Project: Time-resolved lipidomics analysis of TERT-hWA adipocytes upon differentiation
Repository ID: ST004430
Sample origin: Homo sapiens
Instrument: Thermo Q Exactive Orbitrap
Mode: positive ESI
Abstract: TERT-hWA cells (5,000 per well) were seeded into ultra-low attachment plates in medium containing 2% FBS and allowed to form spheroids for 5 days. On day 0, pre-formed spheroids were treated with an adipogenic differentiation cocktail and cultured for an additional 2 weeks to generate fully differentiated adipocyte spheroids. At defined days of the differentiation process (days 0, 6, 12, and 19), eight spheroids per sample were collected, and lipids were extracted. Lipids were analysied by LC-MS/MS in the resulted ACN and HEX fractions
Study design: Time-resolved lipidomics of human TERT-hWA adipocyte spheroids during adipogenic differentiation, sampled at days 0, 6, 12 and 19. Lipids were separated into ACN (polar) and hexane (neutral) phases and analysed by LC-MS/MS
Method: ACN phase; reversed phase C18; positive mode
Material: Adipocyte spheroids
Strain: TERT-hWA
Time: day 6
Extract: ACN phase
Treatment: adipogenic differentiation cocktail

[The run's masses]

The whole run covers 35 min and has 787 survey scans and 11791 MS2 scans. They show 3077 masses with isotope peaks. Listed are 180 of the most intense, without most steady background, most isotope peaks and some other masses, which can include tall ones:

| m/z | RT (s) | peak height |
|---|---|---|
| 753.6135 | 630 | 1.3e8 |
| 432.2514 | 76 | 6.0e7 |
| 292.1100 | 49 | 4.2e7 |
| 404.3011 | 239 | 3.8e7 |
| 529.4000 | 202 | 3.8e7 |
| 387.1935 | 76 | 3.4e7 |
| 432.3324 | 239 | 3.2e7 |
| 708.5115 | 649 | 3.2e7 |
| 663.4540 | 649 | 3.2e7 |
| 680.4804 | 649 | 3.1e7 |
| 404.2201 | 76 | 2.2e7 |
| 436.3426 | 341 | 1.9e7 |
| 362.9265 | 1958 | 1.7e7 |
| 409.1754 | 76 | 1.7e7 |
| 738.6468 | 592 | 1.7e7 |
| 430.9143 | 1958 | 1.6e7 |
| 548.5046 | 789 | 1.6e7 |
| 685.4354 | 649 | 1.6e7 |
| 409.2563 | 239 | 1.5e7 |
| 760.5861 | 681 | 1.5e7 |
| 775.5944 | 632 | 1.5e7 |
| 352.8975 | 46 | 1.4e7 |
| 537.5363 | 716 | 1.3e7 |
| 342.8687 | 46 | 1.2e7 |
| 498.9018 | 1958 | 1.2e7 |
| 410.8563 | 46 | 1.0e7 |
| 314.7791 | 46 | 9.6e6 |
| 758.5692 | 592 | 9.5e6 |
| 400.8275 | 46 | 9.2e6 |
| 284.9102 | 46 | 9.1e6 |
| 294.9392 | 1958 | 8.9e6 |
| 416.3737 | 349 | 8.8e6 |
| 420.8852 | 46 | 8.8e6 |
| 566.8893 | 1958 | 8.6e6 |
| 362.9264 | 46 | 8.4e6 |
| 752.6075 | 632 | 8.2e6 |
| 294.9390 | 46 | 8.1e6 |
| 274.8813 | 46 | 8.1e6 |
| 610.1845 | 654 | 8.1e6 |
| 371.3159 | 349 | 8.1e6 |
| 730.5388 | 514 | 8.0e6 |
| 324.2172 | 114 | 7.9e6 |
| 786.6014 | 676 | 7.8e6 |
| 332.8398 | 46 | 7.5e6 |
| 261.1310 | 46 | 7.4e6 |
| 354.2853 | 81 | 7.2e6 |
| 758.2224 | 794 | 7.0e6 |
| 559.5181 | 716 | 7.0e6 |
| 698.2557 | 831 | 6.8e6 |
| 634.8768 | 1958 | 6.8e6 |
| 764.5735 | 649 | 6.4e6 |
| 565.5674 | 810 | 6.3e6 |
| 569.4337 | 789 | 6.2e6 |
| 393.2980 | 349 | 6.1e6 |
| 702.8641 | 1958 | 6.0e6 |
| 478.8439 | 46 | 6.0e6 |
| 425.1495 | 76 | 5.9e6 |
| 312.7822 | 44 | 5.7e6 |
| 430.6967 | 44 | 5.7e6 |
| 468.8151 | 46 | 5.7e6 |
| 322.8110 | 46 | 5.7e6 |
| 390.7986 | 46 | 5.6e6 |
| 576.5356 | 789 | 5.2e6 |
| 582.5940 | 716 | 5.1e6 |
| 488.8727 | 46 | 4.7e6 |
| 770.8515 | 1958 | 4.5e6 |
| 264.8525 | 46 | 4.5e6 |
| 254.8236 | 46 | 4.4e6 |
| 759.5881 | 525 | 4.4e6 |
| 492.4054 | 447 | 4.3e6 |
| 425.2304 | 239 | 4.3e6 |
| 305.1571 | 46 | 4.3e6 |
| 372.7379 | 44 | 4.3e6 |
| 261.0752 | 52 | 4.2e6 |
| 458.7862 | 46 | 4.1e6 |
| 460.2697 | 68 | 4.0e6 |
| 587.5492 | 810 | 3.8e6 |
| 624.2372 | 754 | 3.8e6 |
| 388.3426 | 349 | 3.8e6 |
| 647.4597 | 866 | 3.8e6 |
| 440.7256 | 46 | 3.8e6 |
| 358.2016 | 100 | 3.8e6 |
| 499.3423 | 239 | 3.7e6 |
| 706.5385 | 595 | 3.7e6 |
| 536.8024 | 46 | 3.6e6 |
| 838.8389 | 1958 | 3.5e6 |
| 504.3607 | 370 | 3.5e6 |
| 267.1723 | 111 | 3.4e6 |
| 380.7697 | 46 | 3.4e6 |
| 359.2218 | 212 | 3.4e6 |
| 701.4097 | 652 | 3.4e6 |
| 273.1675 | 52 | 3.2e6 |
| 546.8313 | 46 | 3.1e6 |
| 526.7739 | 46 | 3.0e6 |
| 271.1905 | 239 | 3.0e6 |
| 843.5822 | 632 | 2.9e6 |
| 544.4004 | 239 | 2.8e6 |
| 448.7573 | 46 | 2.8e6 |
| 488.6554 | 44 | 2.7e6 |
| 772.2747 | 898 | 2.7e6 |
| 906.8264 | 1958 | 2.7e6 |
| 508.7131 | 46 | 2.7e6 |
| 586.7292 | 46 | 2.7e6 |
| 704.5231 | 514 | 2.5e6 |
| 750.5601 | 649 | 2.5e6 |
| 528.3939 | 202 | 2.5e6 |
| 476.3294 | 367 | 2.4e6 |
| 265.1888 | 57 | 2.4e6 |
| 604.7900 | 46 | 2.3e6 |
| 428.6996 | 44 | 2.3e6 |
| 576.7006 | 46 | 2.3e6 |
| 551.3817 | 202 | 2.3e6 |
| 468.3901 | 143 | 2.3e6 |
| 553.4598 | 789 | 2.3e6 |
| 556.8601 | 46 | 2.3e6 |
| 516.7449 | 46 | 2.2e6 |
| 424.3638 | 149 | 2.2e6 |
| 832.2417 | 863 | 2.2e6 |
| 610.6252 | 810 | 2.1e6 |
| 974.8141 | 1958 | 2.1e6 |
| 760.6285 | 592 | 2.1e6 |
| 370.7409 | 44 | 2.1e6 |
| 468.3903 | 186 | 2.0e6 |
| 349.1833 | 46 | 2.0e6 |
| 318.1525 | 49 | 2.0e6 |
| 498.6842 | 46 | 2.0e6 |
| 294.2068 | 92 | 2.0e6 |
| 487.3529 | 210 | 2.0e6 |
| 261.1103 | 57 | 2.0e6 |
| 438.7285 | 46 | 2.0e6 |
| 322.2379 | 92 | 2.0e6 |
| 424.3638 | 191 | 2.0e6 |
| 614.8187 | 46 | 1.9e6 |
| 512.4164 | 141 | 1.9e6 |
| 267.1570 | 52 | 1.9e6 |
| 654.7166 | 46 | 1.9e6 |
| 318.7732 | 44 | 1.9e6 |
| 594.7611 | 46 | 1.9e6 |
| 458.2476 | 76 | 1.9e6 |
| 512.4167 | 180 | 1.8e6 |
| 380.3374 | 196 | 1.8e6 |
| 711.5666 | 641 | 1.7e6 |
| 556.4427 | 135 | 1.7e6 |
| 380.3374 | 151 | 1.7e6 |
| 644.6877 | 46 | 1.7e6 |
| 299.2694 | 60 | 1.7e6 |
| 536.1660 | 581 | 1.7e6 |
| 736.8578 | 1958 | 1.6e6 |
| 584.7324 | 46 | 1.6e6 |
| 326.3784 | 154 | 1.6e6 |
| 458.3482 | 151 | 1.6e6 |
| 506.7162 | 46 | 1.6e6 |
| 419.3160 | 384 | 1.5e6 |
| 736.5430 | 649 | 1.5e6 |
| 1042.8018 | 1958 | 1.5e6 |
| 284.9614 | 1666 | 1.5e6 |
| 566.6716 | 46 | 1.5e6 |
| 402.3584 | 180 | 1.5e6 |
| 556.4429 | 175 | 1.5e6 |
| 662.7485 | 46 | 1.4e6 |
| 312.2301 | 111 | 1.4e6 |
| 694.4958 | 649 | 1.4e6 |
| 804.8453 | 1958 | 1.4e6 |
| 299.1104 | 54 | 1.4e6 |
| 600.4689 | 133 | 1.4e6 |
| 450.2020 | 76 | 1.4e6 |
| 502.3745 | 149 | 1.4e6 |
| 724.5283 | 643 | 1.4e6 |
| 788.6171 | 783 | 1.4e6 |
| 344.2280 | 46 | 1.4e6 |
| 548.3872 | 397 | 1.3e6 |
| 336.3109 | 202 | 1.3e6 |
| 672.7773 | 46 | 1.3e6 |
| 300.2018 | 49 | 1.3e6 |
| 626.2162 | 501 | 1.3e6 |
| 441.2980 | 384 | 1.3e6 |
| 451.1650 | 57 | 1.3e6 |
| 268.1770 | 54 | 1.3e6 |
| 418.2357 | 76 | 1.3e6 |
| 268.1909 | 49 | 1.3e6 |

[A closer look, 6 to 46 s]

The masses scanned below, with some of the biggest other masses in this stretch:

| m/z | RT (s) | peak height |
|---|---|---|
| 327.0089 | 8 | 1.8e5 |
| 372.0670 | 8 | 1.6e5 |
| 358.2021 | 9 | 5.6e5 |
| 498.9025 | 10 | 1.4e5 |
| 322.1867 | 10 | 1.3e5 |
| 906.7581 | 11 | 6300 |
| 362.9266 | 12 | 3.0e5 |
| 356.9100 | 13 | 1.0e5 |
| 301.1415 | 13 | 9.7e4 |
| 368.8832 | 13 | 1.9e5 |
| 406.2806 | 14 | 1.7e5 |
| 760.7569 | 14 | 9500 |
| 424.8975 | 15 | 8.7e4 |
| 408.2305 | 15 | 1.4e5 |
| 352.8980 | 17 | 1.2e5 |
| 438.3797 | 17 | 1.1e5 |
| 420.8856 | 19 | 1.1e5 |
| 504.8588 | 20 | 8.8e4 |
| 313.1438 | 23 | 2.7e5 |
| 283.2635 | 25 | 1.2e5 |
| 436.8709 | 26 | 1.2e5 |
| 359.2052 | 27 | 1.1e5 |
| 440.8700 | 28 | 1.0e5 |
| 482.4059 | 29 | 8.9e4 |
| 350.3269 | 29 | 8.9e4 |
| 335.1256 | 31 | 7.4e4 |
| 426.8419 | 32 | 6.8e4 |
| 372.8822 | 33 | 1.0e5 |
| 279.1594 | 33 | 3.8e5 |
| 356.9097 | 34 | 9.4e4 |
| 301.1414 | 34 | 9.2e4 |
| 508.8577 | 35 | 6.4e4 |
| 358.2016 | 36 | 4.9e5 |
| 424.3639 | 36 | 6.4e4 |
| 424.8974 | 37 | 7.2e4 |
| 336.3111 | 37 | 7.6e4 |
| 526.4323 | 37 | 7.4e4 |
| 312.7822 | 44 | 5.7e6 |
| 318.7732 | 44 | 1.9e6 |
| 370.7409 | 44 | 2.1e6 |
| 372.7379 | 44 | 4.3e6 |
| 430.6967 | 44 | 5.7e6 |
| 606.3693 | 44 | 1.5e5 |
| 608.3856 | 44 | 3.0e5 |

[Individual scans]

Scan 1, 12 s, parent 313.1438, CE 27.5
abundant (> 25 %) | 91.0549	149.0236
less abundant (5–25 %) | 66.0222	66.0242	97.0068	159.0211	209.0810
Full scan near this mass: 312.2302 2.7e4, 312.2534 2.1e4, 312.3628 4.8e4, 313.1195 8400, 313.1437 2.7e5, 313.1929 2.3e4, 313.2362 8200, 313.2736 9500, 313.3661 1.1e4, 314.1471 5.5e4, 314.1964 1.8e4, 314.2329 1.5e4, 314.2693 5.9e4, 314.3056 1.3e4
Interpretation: Assigned ions: 209.0810 C11H13O4+, 149.0236 C8H5O3+, 91.0549 C7H7+. Likely Benzyl butyl phthalate, CCCCOC(=O)c1ccccc1C(=O)OCc1ccccc1 or a close isomer (C19H20O4, [M+H]+).

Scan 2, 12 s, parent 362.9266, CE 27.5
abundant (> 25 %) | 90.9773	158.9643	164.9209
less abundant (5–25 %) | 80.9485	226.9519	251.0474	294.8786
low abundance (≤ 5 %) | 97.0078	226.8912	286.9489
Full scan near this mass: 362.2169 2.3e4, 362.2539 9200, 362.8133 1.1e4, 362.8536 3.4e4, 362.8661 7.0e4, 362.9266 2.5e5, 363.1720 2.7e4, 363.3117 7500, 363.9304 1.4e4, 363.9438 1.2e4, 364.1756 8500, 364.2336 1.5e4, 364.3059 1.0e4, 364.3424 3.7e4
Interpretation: Likely salt cluster ion.

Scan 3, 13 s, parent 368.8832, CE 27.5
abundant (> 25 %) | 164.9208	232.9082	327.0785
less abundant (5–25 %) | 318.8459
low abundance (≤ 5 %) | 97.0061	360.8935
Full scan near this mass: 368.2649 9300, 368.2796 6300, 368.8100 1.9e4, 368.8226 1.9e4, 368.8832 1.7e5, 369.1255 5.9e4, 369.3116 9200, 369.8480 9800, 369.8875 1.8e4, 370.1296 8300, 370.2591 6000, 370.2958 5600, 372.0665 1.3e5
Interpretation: Likely inorganic or metal-containing ion.

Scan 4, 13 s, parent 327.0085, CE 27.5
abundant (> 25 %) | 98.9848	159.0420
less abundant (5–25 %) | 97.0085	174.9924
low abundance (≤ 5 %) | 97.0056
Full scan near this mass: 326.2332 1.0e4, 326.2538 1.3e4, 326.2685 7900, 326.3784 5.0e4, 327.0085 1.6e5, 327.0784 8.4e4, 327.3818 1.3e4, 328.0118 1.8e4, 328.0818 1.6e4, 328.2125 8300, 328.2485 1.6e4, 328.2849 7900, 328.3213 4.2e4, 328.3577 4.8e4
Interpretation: Tentative composition C9H19Cl3O4P+.

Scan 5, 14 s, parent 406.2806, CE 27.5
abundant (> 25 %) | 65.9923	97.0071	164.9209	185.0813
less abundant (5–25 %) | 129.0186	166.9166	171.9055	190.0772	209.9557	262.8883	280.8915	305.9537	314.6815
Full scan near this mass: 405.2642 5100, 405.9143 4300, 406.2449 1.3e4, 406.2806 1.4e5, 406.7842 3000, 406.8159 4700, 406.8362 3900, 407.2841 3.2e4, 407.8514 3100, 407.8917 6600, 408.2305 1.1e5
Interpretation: Tentative composition C20H40NO7+. The call may need more than this one scan. Some main peaks are unassigned, so the spectrum may be mixed.

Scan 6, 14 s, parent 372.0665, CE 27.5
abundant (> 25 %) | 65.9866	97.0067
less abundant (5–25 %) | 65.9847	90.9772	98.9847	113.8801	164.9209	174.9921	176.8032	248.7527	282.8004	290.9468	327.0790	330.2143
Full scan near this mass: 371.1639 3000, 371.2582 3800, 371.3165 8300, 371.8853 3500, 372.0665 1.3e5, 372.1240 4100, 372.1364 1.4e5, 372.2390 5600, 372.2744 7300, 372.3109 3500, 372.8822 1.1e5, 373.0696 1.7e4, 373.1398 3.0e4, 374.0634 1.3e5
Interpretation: Likely inorganic or metal-containing ion. The spectrum may be mixed.

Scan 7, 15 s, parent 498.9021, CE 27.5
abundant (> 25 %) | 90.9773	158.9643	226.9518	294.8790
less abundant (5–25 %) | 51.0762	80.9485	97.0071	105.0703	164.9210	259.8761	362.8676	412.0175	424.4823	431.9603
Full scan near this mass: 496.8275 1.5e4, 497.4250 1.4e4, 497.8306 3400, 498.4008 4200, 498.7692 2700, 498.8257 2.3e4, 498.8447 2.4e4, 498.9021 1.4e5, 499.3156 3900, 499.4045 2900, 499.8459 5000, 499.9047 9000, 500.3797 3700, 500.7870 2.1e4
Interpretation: Likely salt cluster ion.

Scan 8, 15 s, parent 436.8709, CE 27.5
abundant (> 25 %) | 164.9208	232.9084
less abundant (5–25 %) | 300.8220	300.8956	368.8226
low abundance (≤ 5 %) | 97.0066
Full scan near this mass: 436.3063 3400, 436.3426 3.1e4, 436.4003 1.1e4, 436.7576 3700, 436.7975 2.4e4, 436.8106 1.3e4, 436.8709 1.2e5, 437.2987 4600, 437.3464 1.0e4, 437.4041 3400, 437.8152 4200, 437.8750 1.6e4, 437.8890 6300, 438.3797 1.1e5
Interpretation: Likely inorganic or metal-containing ion.

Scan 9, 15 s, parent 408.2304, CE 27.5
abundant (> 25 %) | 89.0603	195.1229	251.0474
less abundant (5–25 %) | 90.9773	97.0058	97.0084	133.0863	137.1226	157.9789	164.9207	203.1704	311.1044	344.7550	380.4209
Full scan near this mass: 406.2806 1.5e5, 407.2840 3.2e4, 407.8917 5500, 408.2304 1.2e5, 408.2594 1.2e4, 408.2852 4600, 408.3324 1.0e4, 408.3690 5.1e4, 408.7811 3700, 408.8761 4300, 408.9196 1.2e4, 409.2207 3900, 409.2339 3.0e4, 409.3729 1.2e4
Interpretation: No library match. Formula: undetermined. Low-mass fragments fit 133.0863 C6H13O3+, 89.0603 C4H9O2+.

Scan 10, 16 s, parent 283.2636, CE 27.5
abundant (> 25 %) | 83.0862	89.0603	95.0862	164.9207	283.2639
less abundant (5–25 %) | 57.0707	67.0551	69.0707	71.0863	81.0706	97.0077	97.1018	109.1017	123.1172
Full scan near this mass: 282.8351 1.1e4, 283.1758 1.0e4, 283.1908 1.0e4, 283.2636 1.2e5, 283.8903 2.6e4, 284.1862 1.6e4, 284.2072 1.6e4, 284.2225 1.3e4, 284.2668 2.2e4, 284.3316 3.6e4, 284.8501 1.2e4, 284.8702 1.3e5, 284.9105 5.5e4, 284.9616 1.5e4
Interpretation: Fragments: 95.0862 C7H11+, 83.0862 C6H11+. C18H35O2+; most likely C18H34O2 as [M+H]+. No structure assigned.

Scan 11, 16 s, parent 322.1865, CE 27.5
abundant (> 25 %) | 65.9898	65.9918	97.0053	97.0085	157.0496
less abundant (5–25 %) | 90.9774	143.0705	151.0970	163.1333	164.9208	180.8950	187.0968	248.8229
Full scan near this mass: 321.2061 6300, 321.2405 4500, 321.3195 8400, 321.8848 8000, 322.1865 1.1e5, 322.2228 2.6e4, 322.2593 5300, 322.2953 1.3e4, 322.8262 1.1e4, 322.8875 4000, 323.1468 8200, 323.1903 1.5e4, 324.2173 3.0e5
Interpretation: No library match. Formula: undetermined. Low-mass fragments fit 163.1333 C8H19O3+, 151.0970 C6H15O4+, 143.0705 C7H11O3+.

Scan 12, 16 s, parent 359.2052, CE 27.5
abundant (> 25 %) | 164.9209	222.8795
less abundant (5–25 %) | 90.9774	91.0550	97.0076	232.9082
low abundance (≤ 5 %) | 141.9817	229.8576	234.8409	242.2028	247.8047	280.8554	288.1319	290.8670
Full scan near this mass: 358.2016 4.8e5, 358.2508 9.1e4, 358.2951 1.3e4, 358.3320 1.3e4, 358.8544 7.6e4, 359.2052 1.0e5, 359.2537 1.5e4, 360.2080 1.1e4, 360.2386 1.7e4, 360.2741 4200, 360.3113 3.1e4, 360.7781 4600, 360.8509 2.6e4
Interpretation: Tentative composition C21H28NO4+. What was isolated is the M+1 isotope of that ion.

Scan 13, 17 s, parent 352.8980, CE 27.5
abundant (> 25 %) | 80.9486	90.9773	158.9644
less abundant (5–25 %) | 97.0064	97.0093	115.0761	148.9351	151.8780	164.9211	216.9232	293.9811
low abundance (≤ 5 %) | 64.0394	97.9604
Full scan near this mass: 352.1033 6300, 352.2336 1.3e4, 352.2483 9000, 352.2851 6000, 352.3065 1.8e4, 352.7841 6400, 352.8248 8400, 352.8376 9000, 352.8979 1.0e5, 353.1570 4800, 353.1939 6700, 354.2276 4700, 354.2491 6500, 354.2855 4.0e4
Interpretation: Likely inorganic or metal-containing ion.

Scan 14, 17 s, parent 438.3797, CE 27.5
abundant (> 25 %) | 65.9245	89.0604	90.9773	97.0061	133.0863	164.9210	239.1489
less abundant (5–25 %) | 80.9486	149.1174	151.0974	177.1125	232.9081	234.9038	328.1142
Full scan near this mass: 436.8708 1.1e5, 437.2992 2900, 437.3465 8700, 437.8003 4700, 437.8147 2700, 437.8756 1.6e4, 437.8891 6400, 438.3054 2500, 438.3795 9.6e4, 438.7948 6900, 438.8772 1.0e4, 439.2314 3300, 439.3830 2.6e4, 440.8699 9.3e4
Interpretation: C23H52NO6+; most likely C23H48O6 as [M+NH4]+. No structure assigned. Likely class: Organooxygen compounds. A better scan would help confirm this.
Candidates for C23H48O6 [M+NH4]+, with the chance of each: 2-[2-[2-[2-(2-tridecoxyethoxy)ethoxy]ethoxy]ethoxy]ethanol, CCCCCCCCCCCCCOCCOCCOCCOCCOCCO 25%; CCCCCCCCCCCC(C)OCCOCCOCCOCCOCCO (in silico) 4%; something else 71%

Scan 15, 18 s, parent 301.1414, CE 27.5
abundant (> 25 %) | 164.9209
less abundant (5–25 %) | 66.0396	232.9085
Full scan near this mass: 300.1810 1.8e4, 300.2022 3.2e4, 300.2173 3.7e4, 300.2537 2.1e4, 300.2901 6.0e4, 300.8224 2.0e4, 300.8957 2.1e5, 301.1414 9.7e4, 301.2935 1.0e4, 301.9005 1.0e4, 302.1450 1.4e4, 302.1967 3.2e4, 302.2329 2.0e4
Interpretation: Ion formula C16H22NaO4+; adduct and structure open. Another ion of the same compound would help confirm this. Some main peaks are unassigned, so the spectrum may be mixed. The spectrum may be mixed.

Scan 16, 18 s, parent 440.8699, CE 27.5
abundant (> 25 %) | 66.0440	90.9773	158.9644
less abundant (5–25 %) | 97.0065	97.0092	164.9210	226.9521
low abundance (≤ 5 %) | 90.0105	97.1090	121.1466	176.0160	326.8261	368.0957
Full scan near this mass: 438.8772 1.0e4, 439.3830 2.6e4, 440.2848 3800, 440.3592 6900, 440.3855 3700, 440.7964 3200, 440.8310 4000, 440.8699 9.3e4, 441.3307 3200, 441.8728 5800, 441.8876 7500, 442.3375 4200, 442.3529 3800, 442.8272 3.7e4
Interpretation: Likely inorganic or metal-containing ion.

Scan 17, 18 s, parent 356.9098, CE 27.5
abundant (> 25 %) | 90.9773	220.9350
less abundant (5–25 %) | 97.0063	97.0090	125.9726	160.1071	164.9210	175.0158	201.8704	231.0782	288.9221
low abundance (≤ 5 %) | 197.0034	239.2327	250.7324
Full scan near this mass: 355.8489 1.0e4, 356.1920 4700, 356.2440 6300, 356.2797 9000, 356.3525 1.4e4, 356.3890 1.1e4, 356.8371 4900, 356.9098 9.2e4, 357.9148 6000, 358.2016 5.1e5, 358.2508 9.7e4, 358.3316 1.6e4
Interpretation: Likely inorganic or metal-containing ion. A better scan would help confirm this.

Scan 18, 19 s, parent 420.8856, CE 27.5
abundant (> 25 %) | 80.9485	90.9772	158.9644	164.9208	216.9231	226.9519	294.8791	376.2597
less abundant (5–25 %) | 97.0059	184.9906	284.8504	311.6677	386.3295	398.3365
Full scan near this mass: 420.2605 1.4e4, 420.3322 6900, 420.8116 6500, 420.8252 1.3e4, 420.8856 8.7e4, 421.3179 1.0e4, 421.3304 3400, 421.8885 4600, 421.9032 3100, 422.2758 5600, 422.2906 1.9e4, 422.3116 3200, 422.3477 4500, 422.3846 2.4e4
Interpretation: Likely inorganic or metal-containing ion.

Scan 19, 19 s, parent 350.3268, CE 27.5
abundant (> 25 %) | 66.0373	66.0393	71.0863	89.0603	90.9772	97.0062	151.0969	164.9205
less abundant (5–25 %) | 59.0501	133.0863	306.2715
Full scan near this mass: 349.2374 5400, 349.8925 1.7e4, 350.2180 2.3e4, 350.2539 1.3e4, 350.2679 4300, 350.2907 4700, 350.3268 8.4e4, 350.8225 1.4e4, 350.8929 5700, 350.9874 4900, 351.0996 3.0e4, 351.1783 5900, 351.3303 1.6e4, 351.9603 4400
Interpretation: Peaks explained: 151.0969 C6H15O4+, 71.0863 C5H11+, 59.0501 C3H7O+. [M+NH4]+ of C19H40O4; a weak lead is 2-[2-(2-tridecoxyethoxy)ethoxy]ethanol, CCCCCCCCCCCCCOCCOCCOCCO or something close to it. Some main peaks are unassigned, so the spectrum may be mixed. The spectrum may be mixed.

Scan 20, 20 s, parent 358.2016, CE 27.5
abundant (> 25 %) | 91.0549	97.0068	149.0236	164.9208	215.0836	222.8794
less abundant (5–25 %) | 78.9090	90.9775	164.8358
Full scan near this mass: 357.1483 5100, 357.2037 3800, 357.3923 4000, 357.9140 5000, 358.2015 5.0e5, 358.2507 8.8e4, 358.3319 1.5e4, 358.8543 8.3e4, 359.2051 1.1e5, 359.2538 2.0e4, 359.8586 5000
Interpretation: Tentative composition C21H28NO4+. A better scan would help confirm this. Some main peaks are unassigned, so the spectrum may be mixed.

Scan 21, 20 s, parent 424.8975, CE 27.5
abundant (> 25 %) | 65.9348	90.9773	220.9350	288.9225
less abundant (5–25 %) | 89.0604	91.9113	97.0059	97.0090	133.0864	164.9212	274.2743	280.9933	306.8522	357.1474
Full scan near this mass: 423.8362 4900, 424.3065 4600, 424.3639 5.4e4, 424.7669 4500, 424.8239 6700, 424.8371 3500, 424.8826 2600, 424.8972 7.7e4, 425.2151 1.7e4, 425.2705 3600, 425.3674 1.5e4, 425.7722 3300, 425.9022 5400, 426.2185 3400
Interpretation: Likely inorganic or metal-containing ion.

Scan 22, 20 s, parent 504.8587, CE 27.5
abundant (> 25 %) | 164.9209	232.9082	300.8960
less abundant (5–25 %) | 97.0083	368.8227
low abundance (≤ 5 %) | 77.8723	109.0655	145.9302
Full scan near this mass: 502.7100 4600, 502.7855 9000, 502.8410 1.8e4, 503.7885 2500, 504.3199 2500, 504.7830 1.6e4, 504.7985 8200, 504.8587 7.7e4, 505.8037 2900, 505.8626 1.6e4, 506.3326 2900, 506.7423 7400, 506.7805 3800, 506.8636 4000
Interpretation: Likely inorganic or metal-containing ion.

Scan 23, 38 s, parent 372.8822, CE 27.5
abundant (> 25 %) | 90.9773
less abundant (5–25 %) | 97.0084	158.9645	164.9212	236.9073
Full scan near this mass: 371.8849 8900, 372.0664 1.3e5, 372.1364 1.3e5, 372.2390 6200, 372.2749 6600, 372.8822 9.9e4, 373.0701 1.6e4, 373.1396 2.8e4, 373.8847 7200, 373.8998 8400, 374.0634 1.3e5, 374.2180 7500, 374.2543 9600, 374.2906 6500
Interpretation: Likely inorganic or metal-containing ion.

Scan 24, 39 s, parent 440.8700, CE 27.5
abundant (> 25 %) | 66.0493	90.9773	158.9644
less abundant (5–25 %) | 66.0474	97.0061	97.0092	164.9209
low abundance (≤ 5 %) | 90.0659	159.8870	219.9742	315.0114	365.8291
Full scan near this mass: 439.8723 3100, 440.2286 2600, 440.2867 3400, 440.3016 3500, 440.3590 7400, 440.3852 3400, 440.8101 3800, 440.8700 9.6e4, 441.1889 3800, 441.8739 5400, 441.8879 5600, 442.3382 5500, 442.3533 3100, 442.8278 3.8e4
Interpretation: Likely inorganic or metal-containing ion.

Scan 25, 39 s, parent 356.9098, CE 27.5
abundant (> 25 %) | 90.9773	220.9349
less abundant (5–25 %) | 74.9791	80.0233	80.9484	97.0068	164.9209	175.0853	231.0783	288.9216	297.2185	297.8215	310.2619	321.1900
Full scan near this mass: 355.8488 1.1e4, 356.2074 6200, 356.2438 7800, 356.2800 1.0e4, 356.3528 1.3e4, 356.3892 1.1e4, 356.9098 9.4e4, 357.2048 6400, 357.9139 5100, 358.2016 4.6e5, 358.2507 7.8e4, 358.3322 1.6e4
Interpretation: Likely inorganic or metal-containing ion. A better scan would help confirm this.

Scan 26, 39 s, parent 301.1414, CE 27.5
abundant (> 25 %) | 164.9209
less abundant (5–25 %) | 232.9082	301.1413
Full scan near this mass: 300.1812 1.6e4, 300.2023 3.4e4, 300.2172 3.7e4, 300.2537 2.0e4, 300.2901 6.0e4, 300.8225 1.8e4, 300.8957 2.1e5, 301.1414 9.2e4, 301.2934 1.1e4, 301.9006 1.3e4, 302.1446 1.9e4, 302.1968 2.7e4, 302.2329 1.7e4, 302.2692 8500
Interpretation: Ion formula C16H22NaO4+; adduct and structure open. Another ion of the same compound would help confirm this. Some main peaks are unassigned, so the spectrum may be mixed. The spectrum may be mixed.

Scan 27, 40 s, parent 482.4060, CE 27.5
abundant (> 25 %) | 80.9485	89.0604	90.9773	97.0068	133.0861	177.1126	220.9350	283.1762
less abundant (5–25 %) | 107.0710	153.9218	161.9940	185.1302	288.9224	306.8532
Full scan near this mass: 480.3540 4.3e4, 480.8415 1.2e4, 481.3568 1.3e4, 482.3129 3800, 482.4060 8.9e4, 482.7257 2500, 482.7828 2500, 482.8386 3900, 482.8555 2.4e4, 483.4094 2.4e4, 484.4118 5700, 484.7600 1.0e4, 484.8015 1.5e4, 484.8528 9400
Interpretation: C25H56NO7+; most likely C25H52O7 as [M+NH4]+. No structure assigned.
Candidates for C25H52O7 [M+NH4]+, with the chance of each: CCCCCCCCCCCCCOCCOCCOCCOCCOCCOCCO 33%; CCCCCCCCCCCC(C)OCCOCCOCCOCCOCCOCCO (in silico) 4%; something else 63%

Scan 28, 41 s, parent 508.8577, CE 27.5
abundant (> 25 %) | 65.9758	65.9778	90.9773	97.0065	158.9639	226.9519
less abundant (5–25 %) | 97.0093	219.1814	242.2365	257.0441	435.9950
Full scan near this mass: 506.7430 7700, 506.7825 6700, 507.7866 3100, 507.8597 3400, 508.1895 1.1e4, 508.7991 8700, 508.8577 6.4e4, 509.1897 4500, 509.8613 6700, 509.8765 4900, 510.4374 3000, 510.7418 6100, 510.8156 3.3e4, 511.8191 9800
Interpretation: Likely inorganic or metal-containing ion. A better scan would help confirm this.

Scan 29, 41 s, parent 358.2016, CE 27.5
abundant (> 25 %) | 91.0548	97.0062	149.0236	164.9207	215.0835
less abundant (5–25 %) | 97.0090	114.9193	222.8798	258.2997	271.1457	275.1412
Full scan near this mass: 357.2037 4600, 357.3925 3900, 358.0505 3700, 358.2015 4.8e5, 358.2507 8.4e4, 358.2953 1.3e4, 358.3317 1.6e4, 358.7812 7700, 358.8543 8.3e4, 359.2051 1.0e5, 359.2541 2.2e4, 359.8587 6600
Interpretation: Tentative composition C21H28NO4+. A better scan would help confirm this. Some main peaks are unassigned, so the spectrum may be mixed.

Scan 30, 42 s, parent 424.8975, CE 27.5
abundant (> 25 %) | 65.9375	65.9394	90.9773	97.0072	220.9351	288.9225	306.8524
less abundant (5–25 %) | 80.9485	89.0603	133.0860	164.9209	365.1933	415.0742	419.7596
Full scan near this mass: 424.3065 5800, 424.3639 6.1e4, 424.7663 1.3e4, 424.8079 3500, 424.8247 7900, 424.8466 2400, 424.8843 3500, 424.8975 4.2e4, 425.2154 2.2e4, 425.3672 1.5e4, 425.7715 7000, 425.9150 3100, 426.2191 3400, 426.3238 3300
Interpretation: Likely inorganic or metal-containing ion. The spectrum may be mixed.

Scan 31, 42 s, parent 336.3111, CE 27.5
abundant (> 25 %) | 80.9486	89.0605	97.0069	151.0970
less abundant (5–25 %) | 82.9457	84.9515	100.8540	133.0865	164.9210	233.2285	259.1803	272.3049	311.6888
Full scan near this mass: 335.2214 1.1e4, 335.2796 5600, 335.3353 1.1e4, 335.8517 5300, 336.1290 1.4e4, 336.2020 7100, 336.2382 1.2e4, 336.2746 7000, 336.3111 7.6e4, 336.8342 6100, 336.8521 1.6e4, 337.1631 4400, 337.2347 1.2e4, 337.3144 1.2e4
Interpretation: Tentative composition C18H42NO4+. A better scan would help confirm this. Some main peaks are unassigned, so the spectrum may be mixed.

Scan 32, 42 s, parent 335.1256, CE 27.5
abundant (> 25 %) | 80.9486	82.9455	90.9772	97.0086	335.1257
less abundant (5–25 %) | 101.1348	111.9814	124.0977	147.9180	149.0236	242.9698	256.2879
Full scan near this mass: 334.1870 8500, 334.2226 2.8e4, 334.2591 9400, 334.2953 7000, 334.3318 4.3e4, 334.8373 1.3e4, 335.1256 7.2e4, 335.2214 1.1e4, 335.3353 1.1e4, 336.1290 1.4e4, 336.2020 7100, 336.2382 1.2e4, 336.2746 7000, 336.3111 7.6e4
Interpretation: Ion formula C19H20NaO4+; adduct and structure open. Another ion of the same compound would help confirm this. Some main peaks are unassigned, so the spectrum may be mixed.

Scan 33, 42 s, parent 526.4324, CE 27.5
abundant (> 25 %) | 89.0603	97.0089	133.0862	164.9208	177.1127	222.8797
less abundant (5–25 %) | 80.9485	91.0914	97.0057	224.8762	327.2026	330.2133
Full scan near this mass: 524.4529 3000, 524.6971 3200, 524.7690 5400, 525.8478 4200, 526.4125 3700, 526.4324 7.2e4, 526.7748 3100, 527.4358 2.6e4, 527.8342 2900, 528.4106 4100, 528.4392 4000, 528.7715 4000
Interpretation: C27H60NO8+; most likely C27H56O8 as [M+NH4]+. No structure assigned. A better scan would help confirm this.
Candidates for C27H56O8 [M+NH4]+, with the chance of each: CCCCCCCCCCCCCOCCOCCOCCOCCOCCOCCOCCO 32%; CC(C)CCCCCCCCCCOCCOCCOCCOCCOCCOCCOCCO 4%; something else 64%

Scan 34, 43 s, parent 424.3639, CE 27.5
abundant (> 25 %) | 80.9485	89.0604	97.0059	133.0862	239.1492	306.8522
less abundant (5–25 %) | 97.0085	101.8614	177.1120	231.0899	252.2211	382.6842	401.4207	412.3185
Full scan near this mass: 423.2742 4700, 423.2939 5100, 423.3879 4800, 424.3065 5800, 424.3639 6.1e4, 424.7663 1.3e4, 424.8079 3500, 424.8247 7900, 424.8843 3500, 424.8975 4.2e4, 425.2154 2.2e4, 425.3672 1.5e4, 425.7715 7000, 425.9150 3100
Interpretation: Likely Laureth-5, CCCCCCCCCCCCOCCOCCOCCOCCOCCO or a close isomer (C22H46O6, [M+NH4]+).

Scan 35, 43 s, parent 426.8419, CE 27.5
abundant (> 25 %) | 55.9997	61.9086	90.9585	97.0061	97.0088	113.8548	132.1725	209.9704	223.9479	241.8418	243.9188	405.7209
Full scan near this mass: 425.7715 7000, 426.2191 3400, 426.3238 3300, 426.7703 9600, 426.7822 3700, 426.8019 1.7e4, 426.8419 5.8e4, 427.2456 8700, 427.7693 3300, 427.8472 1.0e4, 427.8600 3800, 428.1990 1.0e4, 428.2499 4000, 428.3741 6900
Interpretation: Likely inorganic or metal-containing ion.

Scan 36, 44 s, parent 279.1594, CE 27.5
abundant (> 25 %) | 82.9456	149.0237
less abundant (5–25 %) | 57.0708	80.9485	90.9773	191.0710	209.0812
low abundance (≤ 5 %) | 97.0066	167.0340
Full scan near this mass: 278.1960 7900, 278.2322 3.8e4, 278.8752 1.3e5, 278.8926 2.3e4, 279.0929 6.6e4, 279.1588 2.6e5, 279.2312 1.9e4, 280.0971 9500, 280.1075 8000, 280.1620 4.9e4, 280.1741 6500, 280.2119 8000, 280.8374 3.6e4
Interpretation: Peaks explained: 209.0812 C11H13O4+, 149.0237 C8H5O3+, 57.0708 C4H9+. C16H23O4+; most likely C16H22O4 as [M+H]+. No structure assigned. The spectrum may be mixed.
Candidates for C16H22O4 [M+H]+, with the chance of each: Diisobutyl phthalate, CC(C)COC(=O)c1ccccc1C(=O)OCC(C)C 13%; something else 87%

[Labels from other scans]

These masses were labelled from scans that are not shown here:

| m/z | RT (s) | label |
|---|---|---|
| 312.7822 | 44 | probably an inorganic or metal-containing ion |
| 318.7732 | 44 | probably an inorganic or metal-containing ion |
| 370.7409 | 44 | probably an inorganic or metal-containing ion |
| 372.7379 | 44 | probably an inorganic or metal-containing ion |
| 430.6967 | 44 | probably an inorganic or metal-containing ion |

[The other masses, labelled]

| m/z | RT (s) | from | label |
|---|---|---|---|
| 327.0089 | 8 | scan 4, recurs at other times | tentatively C9H19Cl3O4P+ (perhaps background, or a peak's tail) |
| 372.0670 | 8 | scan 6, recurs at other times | probably an inorganic or metal-containing ion (perhaps background, or a peak's tail) |
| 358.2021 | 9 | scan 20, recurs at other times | tentatively C21H28NO4+ (the spectrum may be mixed) (perhaps background, or a peak's tail) |
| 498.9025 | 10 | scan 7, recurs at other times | probably a salt cluster ion (perhaps background, or a peak's tail) |
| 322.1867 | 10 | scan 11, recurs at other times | no label (perhaps background, or a peak's tail) |
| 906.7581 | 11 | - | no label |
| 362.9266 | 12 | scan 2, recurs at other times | probably a salt cluster ion (perhaps background, or a peak's tail) |
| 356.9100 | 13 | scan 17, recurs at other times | probably an inorganic or metal-containing ion (perhaps background, or a peak's tail) |
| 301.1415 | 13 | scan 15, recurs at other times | probably C16H22NaO4+ (the spectrum may be mixed) (perhaps background, or a peak's tail) |
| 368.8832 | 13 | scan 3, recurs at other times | probably an inorganic or metal-containing ion (perhaps background, or a peak's tail) |
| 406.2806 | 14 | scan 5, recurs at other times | tentatively C20H40NO7+ (the spectrum may be mixed) (perhaps background, or a peak's tail) |
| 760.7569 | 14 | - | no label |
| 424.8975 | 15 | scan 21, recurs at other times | probably an inorganic or metal-containing ion (perhaps background, or a peak's tail) |
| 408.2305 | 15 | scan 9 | no label |
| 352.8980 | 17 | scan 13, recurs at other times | probably an inorganic or metal-containing ion (perhaps background, or a peak's tail) |
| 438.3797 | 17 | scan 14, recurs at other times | probably C23H48O6 [M+NH4]+ (perhaps background, or a peak's tail) |
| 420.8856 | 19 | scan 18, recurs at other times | probably an inorganic or metal-containing ion (perhaps background, or a peak's tail) |
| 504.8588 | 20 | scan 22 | probably an inorganic or metal-containing ion |
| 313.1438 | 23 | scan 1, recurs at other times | likely Benzyl butyl phthalate or an isomer, C19H20O4 [M+H]+, usually a lab contaminant (perhaps background, or a peak's tail) |
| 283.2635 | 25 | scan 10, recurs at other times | probably C18H34O2 [M+H]+ (perhaps background, or a peak's tail) |
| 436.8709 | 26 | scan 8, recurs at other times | probably an inorganic or metal-containing ion (perhaps background, or a peak's tail) |
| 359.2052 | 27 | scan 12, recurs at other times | perhaps an isotope peak of C21H28NO4+ (perhaps background, or a peak's tail) |
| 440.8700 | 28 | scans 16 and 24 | probably an inorganic or metal-containing ion |
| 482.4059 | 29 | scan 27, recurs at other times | probably C25H52O7 [M+NH4]+ (perhaps background, or a peak's tail) |
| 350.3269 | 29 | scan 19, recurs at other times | tentatively 2-[2-(2-tridecoxyethoxy)ethoxy]ethanol or an isomer, C19H40O4 [M+NH4]+ (the spectrum may be mixed), usually a lab contaminant (perhaps background, or a peak's tail) |
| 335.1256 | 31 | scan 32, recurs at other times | probably C19H20NaO4+ (the spectrum may be mixed) (perhaps background, or a peak's tail) |
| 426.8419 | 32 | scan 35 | probably an inorganic or metal-containing ion |
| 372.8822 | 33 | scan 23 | probably an inorganic or metal-containing ion |
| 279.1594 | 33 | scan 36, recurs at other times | probably C16H22O4 [M+H]+ (the spectrum may be mixed) (perhaps background, or a peak's tail) |
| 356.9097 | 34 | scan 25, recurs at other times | probably an inorganic or metal-containing ion (perhaps background, or a peak's tail) |
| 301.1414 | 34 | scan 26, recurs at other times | probably C16H22NaO4+ (the spectrum may be mixed) (perhaps background, or a peak's tail) |
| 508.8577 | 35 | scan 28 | probably an inorganic or metal-containing ion |
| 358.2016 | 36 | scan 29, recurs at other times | tentatively C21H28NO4+ (the spectrum may be mixed) (perhaps background, or a peak's tail) |
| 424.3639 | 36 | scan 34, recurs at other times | likely Laureth-5 or an isomer, C22H46O6 [M+NH4]+, usually a lab contaminant (perhaps background, or a peak's tail) |
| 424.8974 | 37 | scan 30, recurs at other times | probably an inorganic or metal-containing ion (perhaps background, or a peak's tail) |
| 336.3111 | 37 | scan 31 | tentatively C18H42NO4+ (the spectrum may be mixed) |
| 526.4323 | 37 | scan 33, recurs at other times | probably C27H56O8 [M+NH4]+ (perhaps background, or a peak's tail) |
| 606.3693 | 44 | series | probably a PEG-type polymer or detergent, one of a series with steps of C2H4O |
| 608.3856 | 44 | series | probably a PEG-type polymer or detergent, one of a series with steps of C2H4O |